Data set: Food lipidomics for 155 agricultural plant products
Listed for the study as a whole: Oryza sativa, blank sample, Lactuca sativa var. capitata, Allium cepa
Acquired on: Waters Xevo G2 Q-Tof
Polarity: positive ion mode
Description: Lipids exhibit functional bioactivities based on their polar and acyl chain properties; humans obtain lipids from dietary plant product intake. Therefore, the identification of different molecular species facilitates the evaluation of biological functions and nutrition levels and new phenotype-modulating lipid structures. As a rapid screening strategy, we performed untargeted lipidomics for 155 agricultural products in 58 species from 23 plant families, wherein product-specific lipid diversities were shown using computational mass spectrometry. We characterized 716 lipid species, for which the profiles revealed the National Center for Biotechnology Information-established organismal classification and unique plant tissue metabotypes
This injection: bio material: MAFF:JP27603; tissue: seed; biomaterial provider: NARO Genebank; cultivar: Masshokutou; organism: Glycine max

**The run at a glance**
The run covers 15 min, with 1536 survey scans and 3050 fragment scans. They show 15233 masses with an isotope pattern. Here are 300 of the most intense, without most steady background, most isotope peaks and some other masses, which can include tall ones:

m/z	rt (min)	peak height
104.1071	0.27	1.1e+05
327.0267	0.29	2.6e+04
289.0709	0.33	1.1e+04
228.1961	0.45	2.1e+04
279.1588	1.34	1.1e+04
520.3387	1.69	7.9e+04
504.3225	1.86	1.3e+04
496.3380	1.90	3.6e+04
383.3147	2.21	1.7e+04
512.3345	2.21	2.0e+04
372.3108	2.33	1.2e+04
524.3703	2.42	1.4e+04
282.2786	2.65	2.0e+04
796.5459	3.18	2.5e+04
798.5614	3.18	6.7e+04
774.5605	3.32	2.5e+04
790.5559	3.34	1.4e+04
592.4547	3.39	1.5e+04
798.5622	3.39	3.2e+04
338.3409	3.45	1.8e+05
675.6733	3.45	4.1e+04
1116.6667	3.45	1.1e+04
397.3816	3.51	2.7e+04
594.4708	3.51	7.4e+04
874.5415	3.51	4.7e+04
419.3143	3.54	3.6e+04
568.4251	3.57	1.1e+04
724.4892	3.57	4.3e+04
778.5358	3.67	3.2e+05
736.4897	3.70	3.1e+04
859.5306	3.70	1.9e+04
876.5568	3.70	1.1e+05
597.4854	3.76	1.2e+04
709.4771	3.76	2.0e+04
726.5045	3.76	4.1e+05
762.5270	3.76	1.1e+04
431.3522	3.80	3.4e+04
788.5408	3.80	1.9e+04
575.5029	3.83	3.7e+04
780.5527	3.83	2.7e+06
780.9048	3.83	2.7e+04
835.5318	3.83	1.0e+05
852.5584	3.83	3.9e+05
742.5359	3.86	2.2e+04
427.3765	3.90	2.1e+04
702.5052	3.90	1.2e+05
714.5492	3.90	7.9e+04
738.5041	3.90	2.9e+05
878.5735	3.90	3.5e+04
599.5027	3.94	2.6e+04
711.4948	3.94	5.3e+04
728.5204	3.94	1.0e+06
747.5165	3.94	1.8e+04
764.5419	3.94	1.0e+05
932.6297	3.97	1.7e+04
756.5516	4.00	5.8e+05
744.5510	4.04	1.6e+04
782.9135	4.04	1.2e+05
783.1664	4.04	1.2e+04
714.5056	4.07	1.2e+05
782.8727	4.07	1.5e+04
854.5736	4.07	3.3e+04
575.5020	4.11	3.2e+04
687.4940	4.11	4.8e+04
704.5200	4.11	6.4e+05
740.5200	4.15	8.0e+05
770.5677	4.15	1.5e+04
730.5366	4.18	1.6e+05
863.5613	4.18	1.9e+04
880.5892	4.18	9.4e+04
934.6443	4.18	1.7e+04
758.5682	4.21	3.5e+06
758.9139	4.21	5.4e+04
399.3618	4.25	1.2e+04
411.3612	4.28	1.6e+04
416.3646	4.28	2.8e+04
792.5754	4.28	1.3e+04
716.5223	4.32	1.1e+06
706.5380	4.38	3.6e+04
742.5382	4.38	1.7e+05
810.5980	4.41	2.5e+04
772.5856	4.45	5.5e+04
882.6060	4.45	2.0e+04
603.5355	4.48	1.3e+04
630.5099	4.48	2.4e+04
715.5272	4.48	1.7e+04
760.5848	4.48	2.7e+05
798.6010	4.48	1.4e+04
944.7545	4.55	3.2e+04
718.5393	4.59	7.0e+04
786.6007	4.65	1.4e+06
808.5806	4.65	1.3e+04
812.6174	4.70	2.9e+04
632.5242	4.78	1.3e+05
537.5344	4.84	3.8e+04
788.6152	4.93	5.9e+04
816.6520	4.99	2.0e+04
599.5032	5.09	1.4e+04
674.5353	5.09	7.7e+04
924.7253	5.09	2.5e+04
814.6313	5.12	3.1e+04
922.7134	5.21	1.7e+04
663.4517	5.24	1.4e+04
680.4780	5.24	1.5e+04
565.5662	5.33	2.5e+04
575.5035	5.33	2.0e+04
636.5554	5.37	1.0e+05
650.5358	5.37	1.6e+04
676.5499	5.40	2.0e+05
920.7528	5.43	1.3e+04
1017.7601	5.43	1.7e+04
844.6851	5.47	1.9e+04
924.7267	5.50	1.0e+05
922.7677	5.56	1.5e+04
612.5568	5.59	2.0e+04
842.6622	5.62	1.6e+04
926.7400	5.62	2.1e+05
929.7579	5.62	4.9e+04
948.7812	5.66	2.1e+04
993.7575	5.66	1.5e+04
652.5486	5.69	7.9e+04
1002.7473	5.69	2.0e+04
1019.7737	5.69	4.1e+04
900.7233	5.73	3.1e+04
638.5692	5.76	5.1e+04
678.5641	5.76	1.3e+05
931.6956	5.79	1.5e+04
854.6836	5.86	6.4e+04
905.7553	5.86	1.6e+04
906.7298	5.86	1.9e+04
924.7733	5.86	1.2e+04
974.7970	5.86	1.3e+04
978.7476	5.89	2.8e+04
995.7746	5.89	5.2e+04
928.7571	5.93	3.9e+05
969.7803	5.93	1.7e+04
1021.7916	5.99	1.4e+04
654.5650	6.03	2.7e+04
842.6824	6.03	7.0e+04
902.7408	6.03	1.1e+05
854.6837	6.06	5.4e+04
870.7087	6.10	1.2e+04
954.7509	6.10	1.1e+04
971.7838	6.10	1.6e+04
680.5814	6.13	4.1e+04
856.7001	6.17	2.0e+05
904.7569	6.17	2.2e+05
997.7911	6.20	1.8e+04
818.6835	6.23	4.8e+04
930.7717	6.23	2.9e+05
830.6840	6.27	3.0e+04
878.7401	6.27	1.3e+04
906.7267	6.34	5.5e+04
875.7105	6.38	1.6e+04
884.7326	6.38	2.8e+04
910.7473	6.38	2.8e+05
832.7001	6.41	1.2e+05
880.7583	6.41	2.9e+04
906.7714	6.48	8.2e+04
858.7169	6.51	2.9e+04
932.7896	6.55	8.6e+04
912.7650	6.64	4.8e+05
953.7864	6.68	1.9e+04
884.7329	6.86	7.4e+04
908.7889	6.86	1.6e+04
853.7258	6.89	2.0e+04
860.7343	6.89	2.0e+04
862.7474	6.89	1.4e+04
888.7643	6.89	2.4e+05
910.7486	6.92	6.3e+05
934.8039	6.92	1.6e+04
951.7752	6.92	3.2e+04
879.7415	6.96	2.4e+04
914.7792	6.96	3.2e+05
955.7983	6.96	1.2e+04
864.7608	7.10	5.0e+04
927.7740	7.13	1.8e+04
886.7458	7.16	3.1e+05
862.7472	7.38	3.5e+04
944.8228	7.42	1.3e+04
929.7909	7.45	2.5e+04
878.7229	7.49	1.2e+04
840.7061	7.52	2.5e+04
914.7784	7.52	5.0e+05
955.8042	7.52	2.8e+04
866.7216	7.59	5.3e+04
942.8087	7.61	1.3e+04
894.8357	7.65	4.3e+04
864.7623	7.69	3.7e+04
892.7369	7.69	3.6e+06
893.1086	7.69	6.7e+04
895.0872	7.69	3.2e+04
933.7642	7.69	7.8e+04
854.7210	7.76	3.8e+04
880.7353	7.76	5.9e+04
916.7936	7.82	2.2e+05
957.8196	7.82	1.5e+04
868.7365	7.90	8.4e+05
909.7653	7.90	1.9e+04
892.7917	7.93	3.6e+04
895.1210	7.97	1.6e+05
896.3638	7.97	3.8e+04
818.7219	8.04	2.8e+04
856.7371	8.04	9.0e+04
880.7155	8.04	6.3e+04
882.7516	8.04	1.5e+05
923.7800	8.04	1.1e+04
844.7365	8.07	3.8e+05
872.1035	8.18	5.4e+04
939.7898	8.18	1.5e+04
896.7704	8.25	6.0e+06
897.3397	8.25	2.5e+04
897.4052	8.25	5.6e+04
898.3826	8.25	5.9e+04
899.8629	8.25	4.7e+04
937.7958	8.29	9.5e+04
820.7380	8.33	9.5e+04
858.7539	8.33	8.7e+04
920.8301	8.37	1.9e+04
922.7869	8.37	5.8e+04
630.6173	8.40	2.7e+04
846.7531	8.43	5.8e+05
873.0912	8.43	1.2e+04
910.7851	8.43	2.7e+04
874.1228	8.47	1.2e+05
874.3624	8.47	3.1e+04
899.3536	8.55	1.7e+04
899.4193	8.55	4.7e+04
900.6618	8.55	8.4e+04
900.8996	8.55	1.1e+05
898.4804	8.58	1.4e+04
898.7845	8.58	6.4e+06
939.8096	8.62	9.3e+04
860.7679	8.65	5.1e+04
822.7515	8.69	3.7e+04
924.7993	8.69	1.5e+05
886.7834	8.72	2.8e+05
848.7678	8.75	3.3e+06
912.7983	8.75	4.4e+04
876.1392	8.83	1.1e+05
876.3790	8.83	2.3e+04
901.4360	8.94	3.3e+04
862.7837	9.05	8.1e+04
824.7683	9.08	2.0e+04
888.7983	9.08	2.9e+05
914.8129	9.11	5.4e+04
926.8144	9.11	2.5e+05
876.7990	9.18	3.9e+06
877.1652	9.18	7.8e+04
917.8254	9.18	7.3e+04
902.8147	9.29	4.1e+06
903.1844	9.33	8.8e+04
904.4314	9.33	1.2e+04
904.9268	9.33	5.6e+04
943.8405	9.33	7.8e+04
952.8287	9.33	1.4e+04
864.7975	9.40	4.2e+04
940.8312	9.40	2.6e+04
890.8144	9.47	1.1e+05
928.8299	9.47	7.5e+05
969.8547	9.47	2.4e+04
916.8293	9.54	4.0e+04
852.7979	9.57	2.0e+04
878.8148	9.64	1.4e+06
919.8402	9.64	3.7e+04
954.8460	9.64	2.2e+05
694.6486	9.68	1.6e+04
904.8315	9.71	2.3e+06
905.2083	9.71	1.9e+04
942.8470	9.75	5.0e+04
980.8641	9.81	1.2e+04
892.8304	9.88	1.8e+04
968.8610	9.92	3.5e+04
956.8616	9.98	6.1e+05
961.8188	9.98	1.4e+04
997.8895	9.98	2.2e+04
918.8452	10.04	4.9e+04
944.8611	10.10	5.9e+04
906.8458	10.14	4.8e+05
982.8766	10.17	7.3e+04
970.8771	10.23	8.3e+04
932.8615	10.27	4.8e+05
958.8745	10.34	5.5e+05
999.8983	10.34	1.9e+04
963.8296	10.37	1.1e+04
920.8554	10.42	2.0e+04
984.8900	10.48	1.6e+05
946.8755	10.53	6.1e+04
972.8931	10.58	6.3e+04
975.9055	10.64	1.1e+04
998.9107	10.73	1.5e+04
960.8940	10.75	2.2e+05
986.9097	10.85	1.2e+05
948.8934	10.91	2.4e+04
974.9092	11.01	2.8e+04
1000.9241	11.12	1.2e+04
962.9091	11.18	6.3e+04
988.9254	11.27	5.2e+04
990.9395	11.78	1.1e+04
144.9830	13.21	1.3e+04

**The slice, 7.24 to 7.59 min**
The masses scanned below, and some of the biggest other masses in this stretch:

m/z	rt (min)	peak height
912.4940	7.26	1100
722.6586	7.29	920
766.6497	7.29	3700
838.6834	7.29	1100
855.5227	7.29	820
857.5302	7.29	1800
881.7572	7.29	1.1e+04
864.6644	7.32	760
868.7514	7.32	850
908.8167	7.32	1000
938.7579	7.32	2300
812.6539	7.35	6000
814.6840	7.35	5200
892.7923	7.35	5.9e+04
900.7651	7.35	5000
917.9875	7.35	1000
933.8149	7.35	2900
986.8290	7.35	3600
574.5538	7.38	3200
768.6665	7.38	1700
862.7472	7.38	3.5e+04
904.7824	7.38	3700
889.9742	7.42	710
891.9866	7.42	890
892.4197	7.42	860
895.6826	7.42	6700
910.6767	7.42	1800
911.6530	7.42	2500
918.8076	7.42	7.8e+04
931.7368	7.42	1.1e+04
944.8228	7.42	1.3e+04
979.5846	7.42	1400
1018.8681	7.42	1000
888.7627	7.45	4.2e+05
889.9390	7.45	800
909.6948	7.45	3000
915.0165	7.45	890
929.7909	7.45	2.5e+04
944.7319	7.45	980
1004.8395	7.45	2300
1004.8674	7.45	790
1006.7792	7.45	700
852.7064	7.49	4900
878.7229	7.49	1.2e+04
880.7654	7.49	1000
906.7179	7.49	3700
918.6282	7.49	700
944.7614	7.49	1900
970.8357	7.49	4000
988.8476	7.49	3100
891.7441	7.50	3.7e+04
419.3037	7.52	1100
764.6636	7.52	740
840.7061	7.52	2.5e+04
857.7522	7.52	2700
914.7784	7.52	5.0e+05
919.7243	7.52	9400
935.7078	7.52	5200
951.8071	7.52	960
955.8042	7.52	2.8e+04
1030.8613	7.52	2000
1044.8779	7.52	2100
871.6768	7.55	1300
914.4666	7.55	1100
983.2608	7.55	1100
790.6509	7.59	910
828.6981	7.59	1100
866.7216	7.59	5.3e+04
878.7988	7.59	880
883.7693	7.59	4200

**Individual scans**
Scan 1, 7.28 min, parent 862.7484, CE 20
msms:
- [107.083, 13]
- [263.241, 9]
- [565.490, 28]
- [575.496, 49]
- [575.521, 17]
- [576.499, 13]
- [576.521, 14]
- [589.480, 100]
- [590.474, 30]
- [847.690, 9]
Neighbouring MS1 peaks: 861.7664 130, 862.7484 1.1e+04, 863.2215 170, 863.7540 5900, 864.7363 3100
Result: Best ion formula, uncertain: C53H100NO7+. This scan alone may not settle the call.

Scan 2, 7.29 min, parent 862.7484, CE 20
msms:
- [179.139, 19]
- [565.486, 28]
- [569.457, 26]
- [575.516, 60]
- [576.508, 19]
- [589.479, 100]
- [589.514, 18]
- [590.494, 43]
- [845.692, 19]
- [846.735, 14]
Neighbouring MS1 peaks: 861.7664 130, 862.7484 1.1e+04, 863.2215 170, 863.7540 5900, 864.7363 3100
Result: The ion is C53H100NO7+. This scan alone may not settle the call.

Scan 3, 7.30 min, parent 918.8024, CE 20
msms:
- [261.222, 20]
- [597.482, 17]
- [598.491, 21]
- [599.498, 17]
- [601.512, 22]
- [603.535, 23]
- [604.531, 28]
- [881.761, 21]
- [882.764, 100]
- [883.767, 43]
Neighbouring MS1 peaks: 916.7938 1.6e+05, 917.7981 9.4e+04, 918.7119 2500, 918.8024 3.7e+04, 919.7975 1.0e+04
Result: The ion is C57H106NO7+. The selected precursor is its M+2 isotope peak.

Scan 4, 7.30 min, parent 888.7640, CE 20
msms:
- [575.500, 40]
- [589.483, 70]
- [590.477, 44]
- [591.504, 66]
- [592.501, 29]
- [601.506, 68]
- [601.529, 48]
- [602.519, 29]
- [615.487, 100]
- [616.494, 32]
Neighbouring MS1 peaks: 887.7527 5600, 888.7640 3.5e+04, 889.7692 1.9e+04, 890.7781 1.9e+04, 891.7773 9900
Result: The ion is C55H102NO7+.
Annotated peaks: 616.494 = C38H66NO5+ | 615.487 = C38H65NO5+• | 590.477 = C36H64NO5+ | 589.483 = C37H65O5+

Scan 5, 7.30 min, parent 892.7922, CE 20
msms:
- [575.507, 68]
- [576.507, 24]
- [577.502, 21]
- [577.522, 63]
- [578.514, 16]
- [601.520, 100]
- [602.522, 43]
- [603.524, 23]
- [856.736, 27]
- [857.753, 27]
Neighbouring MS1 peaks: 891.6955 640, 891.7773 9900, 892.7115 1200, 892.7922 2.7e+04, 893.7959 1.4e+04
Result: The ion is C55H106NO7+. This scan alone may not settle the call.

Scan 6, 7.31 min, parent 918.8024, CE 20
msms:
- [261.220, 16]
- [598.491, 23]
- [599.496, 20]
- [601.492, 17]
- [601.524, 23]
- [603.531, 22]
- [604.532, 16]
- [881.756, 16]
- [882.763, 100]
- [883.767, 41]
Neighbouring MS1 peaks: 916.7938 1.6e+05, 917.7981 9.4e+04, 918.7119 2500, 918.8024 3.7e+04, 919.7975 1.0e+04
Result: The ion is C57H106NO7+. Likely class: Glycerolipids. The selected precursor is its M+2 isotope peak.

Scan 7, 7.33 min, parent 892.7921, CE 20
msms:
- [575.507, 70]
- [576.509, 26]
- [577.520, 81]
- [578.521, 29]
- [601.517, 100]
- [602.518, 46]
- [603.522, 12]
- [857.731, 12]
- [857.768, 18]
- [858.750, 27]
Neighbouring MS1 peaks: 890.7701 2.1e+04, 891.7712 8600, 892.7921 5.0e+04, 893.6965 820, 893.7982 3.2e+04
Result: The ion is C55H106NO7+. This scan alone may not settle the call.

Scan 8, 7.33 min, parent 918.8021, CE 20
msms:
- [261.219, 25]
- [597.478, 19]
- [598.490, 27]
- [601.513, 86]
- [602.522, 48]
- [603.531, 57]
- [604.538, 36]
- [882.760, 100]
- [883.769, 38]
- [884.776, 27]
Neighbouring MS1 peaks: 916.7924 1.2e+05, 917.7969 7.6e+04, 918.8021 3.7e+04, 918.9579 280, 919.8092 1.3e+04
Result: Best ion formula, uncertain: C57H106NO7+. The selected precursor is its M+2 isotope peak.

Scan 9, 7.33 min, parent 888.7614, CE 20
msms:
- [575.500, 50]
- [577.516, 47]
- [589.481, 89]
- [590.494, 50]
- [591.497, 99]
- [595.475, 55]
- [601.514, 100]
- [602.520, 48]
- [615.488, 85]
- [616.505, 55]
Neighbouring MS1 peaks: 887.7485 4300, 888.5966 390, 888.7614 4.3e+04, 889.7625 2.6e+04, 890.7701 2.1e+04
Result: The ion is C55H102NO7+.
Annotated peaks: 616.505 = C39H68O5+• | 615.488 = C38H65NO5+• | 591.497 = C37H67O5+ | 589.481 = C37H65O5+ | 577.516 = C37H69O4+ | 575.500 = C37H67O4+

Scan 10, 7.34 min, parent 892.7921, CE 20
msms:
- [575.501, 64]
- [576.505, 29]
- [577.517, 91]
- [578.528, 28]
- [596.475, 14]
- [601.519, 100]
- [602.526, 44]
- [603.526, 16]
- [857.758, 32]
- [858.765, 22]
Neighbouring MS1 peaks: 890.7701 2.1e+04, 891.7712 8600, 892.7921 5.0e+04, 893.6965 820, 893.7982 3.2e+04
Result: The ion is C55H106NO7+.
Annotated peaks: 858.765 = C55H102O6+• | 857.758 = C55H101O6+ | 602.526 = C39H70O4+• | 577.517 = C37H69O4+ | 575.501 = C37H67O4+

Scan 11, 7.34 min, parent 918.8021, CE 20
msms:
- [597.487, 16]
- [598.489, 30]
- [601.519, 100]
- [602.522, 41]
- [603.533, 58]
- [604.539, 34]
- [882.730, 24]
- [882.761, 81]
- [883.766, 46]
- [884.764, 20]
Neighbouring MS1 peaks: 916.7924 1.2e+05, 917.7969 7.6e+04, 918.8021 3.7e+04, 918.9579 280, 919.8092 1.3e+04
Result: Best ion formula, uncertain: C57H106NO7+. The selected precursor is its M+2 isotope peak.

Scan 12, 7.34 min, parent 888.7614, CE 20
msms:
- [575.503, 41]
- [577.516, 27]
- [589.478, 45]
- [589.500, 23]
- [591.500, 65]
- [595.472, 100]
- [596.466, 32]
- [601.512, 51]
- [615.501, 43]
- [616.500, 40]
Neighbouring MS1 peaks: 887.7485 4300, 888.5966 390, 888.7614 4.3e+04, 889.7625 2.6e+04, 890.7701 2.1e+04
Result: Best ion formula, uncertain: C55H102NO7+. This scan alone may not settle the call.

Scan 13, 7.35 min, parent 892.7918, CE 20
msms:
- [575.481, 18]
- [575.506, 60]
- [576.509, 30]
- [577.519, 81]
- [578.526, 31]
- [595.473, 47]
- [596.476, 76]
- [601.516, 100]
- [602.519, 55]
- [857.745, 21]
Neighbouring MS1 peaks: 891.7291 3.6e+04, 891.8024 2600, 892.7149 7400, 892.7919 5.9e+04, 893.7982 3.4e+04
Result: The ion is C55H106NO7+.

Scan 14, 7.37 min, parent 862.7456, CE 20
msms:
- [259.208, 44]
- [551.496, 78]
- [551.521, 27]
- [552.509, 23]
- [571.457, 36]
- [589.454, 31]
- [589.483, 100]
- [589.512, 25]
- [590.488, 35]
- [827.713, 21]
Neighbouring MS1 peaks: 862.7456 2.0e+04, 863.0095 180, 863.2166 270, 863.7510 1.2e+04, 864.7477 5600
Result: Best ion formula, uncertain: C53H100NO7+.
Annotated peaks: 827.713 = C53H95O6+ | 589.483 = C37H65O5+ | 571.457 = C33H63O7+

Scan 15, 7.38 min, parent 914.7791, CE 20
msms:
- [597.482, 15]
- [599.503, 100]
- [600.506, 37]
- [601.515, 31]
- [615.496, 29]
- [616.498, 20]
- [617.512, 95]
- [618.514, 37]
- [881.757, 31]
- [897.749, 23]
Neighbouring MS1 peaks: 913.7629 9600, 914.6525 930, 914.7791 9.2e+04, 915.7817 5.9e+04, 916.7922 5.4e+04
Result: Best ion formula, uncertain: C57H104NO7+.
Annotated peaks: 897.749 = C57H101O7+ | 617.512 = C39H69O5+ | 615.496 = C39H67O5+ | 599.503 = C39H67O4+

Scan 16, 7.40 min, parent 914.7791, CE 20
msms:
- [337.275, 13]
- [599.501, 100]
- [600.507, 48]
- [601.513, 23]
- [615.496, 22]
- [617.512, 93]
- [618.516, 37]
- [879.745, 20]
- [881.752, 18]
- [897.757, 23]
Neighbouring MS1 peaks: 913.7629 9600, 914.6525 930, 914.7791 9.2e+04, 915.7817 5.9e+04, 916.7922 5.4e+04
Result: Best ion formula, uncertain: C57H104NO7+.
Annotated peaks: 897.757 = C57H101O7+ | 881.752 = C56H99NO6+• | 879.745 = C57H99O6+ | 617.512 = C39H69O5+ | 615.496 = C39H67O5+ | 599.501 = C39H67O4+ | 337.275 = C21H37O3+

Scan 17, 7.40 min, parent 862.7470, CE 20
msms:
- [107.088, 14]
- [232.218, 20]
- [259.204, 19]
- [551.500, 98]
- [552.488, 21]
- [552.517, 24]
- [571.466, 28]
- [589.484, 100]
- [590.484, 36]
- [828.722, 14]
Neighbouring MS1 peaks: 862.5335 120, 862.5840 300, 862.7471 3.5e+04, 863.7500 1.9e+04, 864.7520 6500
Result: Best ion formula, uncertain: C53H100NO7+. This scan alone may not settle the call.

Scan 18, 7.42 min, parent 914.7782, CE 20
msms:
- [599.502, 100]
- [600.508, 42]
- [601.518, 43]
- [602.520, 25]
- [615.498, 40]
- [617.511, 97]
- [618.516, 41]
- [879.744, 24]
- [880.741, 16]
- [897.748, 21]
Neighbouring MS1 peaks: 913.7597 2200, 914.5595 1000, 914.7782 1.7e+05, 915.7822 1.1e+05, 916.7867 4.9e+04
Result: Best ion formula, uncertain: C57H104NO7+.
Annotated peaks: 880.741 = C56H98NO6+ | 879.744 = C57H99O6+ | 617.511 = C39H69O5+ | 615.498 = C39H67O5+ | 601.518 = C39H69O4+ | 599.502 = C39H67O4+

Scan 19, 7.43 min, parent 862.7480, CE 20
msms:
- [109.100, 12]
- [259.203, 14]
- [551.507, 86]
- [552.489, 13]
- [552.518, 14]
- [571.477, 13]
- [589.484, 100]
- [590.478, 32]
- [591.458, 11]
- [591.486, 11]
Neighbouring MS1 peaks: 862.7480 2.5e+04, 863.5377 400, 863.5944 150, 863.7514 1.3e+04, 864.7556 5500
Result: The ion is C53H100NO7+. Likely class: Glycerolipids.
Annotated peaks: 590.478 = C36H64NO5+ | 589.484 = C37H65O5+ | 551.507 = C35H67O4+ | 109.100 = C8H13+

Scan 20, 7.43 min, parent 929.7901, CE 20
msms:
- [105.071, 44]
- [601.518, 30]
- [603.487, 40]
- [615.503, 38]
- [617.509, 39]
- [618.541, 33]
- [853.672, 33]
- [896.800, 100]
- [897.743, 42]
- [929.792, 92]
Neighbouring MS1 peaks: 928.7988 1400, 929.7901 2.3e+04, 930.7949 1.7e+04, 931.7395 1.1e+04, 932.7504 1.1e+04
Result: Best ion formula, uncertain: C57H105N2O7+. This ion alone may not settle the call.
Annotated peaks: 929.792 = C57H105N2O7+ precursor | 897.743 = C56H99NO7+• | 617.509 = C34H69N2O7+ | 603.487 = C37H65NO5+• | 105.071 = C8H9+

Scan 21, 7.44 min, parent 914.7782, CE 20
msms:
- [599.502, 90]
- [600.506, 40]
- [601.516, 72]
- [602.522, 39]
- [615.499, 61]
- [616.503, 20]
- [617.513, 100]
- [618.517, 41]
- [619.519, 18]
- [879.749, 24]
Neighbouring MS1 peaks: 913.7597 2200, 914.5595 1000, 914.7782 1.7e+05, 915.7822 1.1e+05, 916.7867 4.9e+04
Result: Best ion formula, uncertain: C57H104NO7+.
Annotated peaks: 879.749 = C57H99O6+ | 617.513 = C39H69O5+ | 615.499 = C39H67O5+ | 601.516 = C39H69O4+ | 599.502 = C39H67O4+

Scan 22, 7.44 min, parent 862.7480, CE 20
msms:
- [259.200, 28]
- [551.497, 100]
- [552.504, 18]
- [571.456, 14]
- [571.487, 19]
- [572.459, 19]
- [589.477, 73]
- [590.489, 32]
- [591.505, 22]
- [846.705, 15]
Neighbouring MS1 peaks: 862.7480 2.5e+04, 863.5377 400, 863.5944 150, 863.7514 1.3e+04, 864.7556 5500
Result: Best ion formula, uncertain: C53H100NO7+. This scan alone may not settle the call. Much of the strong signal is not assigned to this ion.

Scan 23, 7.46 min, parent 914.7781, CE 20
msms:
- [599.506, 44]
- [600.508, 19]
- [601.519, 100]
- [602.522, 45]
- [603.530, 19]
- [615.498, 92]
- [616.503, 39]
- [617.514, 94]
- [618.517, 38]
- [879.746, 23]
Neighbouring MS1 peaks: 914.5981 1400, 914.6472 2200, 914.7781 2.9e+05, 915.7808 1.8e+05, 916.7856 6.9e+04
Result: Best ion formula, uncertain: C57H104NO7+.
Annotated peaks: 879.746 = C57H99O6+ | 617.514 = C39H69O5+ | 615.498 = C39H67O5+ | 601.519 = C39H69O4+ | 599.506 = C39H67O4+

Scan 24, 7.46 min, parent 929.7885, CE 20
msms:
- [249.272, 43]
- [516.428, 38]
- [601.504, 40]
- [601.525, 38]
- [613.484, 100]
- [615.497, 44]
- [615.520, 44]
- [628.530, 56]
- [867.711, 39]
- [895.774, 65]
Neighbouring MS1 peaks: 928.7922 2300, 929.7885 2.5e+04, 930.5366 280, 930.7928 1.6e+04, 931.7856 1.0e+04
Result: The ion is C57H105N2O7+. This ion alone may not settle the call.
Annotated peaks: 628.530 = C40H70NO4+ | 615.520 = C36H71O7+ | 613.484 = C39H65O5+ | 601.504 = C35H69O7+ | 516.428 = C29H58NO6+

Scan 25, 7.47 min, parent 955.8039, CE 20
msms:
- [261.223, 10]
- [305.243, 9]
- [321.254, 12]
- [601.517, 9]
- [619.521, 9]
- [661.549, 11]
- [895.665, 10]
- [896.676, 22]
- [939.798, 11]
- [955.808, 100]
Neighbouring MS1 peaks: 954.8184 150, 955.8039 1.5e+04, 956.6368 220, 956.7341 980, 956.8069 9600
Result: The ion is C59H107N2O7+. This ion alone may not settle the call.

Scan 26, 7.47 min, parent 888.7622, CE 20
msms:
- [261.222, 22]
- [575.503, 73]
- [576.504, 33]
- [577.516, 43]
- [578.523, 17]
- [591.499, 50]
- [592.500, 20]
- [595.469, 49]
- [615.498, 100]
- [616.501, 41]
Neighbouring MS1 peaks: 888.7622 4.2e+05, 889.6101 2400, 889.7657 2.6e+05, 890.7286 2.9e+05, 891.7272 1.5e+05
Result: Best ion formula, uncertain: C55H102NO7+.
Annotated peaks: 615.498 = C39H67O5+ | 591.499 = C37H67O5+ | 577.516 = C37H69O4+ | 575.503 = C37H67O4+ | 261.222 = C18H29O+

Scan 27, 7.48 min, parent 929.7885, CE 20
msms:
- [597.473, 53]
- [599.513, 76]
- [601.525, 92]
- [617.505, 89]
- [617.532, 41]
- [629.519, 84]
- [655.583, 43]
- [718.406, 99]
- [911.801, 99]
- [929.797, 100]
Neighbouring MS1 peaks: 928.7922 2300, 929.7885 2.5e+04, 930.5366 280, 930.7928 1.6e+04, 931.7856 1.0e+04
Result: The ion is C57H105N2O7+. This ion alone may not settle the call.
Annotated peaks: 929.797 = C57H105N2O7+ precursor | 617.532 = C36H73O7+ | 617.505 = C38H67NO5+• | 599.513 = C38H67N2O3+ | 597.473 = C35H65O7+

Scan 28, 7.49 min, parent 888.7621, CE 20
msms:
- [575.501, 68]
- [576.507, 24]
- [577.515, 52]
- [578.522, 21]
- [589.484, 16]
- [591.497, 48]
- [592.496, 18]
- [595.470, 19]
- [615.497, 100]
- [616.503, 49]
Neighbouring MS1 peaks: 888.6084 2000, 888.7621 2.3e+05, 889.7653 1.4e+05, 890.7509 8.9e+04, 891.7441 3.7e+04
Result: Best ion formula, uncertain: C55H102NO7+.
Annotated peaks: 615.497 = C39H67O5+ | 592.496 = C36H66NO5+ | 591.497 = C37H67O5+ | 589.484 = C37H65O5+ | 575.501 = C37H67O4+

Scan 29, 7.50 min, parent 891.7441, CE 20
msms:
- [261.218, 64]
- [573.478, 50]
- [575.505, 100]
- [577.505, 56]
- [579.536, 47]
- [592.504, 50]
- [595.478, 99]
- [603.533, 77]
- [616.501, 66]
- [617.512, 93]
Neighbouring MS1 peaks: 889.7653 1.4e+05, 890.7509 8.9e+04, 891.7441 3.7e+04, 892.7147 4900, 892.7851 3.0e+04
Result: Ion C58H99O6+, likely [M+H]+ of C58H98O6; structure open.

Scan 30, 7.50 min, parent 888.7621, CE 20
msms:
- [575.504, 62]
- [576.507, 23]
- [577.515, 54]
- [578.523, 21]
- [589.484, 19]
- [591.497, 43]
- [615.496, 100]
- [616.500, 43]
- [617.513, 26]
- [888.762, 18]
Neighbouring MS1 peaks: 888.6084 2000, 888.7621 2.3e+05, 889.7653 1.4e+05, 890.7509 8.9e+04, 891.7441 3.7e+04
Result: Best ion formula, uncertain: C55H102NO7+.
Annotated peaks: 888.762 = C55H102NO7+ precursor | 617.513 = C39H69O5+ | 615.496 = C39H67O5+ | 591.497 = C37H67O5+ | 589.484 = C37H65O5+ | 575.504 = C37H67O4+

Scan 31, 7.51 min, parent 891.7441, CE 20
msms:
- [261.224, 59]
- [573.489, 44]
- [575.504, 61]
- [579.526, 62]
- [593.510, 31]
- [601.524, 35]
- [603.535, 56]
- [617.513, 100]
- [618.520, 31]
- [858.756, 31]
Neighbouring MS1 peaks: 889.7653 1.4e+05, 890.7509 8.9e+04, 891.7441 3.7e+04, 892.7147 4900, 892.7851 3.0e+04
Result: Ion C58H99O6+, likely [M+H]+ of C58H98O6; structure open. This scan alone may not settle the call.
Annotated peaks: 618.520 = C39H70O5+• | 617.513 = C39H69O5+ | 603.535 = C39H71O4+ | 593.510 = C37H69O5+ | 575.504 = C37H67O4+ | 573.489 = C37H65O4+

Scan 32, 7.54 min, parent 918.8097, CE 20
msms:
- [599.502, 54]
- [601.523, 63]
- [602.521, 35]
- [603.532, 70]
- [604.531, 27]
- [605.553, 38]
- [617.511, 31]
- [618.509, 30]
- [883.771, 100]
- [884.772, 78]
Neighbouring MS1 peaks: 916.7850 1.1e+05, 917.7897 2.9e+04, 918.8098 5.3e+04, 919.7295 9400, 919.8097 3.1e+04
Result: The ion is C57H108NO7+.
Annotated peaks: 884.772 = C56H102NO6+ | 883.771 = C57H103O6+ | 618.509 = C38H68NO5+ | 617.511 = C39H69O5+ | 605.553 = C39H73O4+ | 604.531 = C38H70NO4+ | 603.532 = C39H71O4+

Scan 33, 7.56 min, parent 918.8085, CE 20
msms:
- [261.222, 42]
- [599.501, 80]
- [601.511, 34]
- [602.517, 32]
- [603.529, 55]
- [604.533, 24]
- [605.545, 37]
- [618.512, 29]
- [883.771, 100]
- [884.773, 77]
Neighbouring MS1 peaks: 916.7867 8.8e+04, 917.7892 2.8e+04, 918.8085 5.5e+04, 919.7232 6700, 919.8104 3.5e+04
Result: The ion is C57H108NO7+. Likely class: Glycerolipids.
Annotated peaks: 884.773 = C56H102NO6+ | 883.771 = C57H103O6+ | 618.512 = C38H68NO5+ | 602.517 = C38H68NO4+ | 261.222 = C18H29O+

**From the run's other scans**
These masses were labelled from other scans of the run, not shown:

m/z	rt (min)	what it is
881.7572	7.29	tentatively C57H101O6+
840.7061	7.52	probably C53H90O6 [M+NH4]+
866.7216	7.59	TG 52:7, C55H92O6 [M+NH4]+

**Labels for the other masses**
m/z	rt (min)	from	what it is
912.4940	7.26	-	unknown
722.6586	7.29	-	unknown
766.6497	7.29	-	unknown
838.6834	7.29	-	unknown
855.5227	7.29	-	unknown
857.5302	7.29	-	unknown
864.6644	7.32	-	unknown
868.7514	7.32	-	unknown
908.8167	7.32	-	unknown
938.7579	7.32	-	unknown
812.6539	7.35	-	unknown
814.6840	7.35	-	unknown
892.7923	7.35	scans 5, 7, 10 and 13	probably C55H106NO7+
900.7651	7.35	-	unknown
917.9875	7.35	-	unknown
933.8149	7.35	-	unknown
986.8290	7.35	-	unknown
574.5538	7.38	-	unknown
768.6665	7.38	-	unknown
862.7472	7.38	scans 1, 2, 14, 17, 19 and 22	tentatively C53H100NO7+
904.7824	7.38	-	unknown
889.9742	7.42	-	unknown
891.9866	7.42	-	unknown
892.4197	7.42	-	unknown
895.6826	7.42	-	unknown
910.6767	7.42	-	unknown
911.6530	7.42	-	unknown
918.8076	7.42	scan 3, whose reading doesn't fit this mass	unknown
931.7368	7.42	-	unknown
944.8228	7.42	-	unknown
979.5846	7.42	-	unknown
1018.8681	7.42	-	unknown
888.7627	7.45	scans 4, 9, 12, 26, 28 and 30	C55H102NO7+
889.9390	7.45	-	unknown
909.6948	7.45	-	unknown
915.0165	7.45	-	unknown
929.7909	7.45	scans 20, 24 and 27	tentatively C57H105N2O7+
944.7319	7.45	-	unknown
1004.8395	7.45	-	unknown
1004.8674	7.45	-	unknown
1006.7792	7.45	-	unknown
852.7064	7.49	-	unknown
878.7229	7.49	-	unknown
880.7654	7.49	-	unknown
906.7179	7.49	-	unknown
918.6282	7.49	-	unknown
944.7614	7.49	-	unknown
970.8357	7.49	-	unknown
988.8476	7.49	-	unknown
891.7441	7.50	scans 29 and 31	probably C58H98O6 [M+H]+
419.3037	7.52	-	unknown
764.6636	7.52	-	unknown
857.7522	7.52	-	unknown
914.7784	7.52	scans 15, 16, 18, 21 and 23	tentatively C57H104NO7+
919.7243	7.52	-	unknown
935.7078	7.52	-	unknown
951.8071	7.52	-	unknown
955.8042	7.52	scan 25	probably C59H107N2O7+
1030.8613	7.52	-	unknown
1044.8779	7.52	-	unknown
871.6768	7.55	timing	probably [M+Na]+ of the molecule that gives 866.7216 (TG 52:7)
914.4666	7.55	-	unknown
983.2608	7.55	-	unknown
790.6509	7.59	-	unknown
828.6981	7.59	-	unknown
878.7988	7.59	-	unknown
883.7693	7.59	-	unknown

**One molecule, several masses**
- At 7.59 min, 2 masses probably come from one molecule, TG 52:7 (C55H92O6): 866.7216 [M+NH4]+ and 871.6768 [M+Na]+.